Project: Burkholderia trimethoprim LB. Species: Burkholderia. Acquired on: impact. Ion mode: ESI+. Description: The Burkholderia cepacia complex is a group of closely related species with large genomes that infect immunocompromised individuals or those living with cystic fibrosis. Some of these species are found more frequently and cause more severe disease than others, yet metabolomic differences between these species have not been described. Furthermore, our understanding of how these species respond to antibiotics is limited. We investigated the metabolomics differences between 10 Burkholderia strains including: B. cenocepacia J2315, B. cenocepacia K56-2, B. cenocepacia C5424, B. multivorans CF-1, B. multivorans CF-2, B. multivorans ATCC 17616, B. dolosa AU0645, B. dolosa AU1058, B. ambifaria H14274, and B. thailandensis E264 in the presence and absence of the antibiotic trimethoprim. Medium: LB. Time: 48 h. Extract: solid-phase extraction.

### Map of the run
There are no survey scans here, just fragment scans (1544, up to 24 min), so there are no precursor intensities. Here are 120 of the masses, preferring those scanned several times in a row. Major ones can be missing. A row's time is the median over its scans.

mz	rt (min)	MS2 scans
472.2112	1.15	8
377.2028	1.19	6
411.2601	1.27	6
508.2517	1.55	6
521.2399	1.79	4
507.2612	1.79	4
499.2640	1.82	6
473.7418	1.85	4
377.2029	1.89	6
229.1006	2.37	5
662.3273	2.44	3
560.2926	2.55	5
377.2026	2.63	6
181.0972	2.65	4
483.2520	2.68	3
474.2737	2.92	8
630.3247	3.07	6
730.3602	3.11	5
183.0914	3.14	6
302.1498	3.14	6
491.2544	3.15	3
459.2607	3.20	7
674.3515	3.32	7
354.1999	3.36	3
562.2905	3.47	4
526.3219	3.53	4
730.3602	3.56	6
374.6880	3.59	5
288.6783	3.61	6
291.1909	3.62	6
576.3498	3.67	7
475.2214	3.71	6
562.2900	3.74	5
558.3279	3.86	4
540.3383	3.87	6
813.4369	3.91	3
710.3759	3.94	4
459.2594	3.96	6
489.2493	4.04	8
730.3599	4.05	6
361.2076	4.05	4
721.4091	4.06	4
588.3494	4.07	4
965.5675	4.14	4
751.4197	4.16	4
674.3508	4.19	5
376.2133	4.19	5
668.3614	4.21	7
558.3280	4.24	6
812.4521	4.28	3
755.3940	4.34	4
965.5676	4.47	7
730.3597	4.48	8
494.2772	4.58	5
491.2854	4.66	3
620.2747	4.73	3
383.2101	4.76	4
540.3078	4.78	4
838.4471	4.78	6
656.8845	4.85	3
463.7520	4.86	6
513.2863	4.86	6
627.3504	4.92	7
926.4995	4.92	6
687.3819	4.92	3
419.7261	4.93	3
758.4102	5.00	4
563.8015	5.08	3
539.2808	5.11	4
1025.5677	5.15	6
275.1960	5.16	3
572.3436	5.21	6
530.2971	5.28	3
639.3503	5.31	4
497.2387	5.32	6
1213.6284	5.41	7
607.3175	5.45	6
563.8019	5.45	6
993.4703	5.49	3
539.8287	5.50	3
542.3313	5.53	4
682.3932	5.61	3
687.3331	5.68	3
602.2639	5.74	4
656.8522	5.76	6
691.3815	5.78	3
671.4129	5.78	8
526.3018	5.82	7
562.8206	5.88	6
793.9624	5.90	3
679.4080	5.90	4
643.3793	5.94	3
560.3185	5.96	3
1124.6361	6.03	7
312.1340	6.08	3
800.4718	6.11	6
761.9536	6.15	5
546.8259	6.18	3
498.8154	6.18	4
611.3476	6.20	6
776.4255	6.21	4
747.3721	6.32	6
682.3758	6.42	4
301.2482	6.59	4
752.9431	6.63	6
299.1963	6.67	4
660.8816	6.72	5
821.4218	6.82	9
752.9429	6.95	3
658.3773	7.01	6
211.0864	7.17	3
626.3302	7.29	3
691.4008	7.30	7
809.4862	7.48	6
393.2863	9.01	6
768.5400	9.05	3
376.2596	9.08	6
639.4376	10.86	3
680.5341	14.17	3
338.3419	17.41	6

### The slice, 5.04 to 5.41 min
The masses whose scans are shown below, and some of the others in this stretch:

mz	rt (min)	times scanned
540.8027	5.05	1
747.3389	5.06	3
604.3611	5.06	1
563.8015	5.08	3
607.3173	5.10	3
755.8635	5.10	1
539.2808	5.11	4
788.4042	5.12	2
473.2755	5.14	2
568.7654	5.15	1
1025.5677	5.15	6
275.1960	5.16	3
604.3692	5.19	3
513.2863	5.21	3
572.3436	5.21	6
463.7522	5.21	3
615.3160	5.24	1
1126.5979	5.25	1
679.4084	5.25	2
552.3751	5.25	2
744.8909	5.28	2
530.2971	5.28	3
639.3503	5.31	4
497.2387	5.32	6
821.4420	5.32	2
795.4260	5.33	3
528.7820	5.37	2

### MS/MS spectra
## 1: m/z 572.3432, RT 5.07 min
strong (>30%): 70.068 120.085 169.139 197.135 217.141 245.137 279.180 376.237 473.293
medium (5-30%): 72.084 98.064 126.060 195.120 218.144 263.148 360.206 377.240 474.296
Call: The ion is C30H46N5O6+. A better scan would help confirm this.

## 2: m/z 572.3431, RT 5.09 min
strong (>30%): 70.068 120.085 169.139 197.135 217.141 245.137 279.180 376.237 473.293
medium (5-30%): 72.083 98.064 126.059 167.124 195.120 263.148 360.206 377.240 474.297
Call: The ion is C30H46N5O6+. A better scan would help confirm this.

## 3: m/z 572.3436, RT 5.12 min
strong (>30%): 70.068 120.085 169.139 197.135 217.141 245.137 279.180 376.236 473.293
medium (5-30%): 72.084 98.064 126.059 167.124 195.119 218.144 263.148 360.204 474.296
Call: The ion is C30H46N5O6+. A better scan would help confirm this.

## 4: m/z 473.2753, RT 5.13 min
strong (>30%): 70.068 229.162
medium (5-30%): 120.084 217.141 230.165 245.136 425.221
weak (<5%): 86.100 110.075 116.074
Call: The ion is C25H37N4O5+. A better scan would help confirm this. Much of the strong signal is not assigned to this ion.

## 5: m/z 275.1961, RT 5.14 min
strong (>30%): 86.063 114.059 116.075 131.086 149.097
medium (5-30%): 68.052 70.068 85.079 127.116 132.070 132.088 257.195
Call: Unknown.

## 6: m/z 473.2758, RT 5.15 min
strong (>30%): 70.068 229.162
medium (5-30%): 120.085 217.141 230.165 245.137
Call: The ion is C25H37N4O5+. A better scan would help confirm this. Much of the strong signal is not assigned to this ion.

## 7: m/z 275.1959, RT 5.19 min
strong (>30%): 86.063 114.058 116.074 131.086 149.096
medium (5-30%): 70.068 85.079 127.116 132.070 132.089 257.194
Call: No annotation.

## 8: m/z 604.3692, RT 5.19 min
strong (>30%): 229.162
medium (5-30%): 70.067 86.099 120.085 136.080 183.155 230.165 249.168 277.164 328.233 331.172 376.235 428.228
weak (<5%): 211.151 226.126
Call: The ion is C31H50N5O7+. A better scan would help confirm this. Much of the strong signal is not assigned to this ion.

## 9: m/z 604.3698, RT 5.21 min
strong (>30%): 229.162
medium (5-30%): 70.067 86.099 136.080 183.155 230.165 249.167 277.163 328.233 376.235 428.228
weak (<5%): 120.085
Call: The ion is C31H50N5O7+. A better scan would help confirm this. Much of the strong signal is not assigned to this ion.

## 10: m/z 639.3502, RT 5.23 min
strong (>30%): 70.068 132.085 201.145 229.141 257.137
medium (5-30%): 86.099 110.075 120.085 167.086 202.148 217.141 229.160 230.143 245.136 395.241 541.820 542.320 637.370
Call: The ion is C33H47N6O7+. A better scan would help confirm this.

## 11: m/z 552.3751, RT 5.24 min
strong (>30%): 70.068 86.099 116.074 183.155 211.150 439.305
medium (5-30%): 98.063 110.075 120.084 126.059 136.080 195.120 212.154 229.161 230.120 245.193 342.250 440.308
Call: The ion is C28H50N5O6+. A better scan would help confirm this. Much of the strong signal is not assigned to this ion.

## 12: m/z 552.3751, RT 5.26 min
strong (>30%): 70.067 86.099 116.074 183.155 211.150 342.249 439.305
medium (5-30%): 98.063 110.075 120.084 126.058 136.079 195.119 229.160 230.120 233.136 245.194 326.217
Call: The ion is C28H50N5O6+. A better scan would help confirm this. Much of the strong signal is not assigned to this ion.

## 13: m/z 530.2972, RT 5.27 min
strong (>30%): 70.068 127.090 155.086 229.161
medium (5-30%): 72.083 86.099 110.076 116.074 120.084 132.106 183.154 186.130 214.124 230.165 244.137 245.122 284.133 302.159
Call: The ion is C27H40N5O6+. A better scan would help confirm this. Much of the strong signal is not assigned to this ion.

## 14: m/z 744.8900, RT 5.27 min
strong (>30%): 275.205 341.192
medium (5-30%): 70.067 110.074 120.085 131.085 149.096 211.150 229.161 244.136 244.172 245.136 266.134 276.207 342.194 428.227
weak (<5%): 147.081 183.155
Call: Fragments with one fitting formula: 149.096 C10H13O+, 131.085 C10H11+.

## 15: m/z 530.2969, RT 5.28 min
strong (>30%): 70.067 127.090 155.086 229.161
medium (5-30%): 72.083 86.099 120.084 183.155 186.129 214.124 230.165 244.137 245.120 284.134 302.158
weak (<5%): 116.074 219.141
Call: The ion is C27H40N5O6+. A better scan would help confirm this. Much of the strong signal is not assigned to this ion.

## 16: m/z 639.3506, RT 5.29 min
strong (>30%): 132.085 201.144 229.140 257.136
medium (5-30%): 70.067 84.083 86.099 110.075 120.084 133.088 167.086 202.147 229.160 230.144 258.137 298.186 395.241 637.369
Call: The ion is C33H47N6O7+. A better scan would help confirm this.

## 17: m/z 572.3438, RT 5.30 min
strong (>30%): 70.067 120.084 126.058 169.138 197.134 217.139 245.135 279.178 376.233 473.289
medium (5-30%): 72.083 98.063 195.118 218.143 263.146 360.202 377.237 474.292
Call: The ion is C30H46N5O6+. A better scan would help confirm this.

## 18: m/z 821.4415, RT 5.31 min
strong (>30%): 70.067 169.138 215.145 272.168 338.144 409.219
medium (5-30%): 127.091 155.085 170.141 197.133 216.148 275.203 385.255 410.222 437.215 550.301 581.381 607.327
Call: Likely formula C38H60N8O12 ([M+H]+, ion C38H61N8O12+). A better scan would help confirm this.
Peak formulas, by exact mass: 338.144 C13H24NO9+ | 197.133 C15H17+ | 155.085 C12H11+
Chance of each structure for C38H60N8O12 [M+H]+: CC(C)CC(NC(=O)C(NC(=O)C1CCCN1C(=O)C(CCC(=O)O)NC(=O)C1CCC(=O)N1)C(C)C)C(=O)NCC(=O)N1CCCC1C(=O)NC(C(=O)O)C(C)C (in silico) (0.16) | none of these (0.84)

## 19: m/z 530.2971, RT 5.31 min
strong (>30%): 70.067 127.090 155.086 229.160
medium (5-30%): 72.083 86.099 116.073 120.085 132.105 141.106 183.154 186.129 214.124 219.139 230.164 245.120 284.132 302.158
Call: The ion is C27H40N5O6+. A better scan would help confirm this.

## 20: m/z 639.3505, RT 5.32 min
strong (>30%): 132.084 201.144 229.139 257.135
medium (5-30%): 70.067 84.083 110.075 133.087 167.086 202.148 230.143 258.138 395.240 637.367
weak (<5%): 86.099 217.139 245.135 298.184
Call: The ion is C33H47N6O7+. A better scan would help confirm this.

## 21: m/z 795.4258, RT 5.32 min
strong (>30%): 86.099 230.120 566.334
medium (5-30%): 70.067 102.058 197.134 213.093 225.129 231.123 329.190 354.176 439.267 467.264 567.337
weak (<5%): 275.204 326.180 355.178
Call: Ion formula probably C36H59N8O12+. A better scan would help confirm this.

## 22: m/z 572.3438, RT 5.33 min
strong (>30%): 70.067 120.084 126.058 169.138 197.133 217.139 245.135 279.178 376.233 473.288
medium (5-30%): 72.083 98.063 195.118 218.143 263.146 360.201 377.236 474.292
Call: The ion is C30H46N5O6+. A better scan would help confirm this.

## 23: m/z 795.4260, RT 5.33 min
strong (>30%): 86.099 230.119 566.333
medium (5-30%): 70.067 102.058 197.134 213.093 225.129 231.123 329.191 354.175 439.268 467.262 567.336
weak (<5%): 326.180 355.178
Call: Ion formula probably C36H59N8O12+. A better scan would help confirm this.

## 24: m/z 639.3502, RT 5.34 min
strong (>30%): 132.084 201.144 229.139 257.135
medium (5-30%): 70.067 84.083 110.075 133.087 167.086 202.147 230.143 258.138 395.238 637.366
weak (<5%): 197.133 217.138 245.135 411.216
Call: The ion is C33H47N6O7+. A better scan would help confirm this.

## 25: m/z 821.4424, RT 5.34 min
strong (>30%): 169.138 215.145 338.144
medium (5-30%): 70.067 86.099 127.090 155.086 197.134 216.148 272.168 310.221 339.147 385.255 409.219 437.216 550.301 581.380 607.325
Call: Ion formula probably C38H61N8O12+. A better scan would help confirm this.

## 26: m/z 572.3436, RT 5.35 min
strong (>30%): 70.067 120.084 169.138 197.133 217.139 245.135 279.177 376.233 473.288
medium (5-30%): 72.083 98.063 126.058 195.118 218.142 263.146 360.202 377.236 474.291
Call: The ion is C30H46N5O6+. A better scan would help confirm this.

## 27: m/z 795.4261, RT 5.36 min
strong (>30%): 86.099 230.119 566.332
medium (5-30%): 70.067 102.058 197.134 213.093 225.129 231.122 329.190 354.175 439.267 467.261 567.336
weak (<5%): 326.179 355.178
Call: Ion formula probably C36H59N8O12+. A better scan would help confirm this.

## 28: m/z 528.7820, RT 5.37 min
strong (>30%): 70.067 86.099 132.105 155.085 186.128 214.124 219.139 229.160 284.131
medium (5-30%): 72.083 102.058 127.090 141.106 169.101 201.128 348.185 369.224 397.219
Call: Fragments with one fitting formula: 169.101 C13H13+, 155.085 C12H11+.

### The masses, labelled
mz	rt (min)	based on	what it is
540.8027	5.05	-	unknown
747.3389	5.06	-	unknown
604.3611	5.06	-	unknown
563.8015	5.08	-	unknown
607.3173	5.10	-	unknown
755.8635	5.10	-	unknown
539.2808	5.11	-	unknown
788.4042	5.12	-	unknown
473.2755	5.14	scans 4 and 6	probably C25H37N4O5+ (the spectrum may be mixed)
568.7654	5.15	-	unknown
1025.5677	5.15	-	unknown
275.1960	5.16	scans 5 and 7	unknown
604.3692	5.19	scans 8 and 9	probably C31H50N5O7+ (the spectrum may be mixed)
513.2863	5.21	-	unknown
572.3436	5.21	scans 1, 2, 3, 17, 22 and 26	probably C30H46N5O6+
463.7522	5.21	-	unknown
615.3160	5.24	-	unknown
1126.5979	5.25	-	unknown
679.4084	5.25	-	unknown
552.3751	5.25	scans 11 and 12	probably C28H50N5O6+ (the spectrum may be mixed)
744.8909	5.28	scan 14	unknown
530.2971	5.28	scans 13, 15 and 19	probably C27H40N5O6+ (the spectrum may be mixed)
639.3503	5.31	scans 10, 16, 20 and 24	probably C33H47N6O7+
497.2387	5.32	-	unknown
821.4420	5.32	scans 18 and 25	probably C38H60N8O12 [M+H]+
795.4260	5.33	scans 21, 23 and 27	tentatively C36H59N8O12+
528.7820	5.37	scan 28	unknown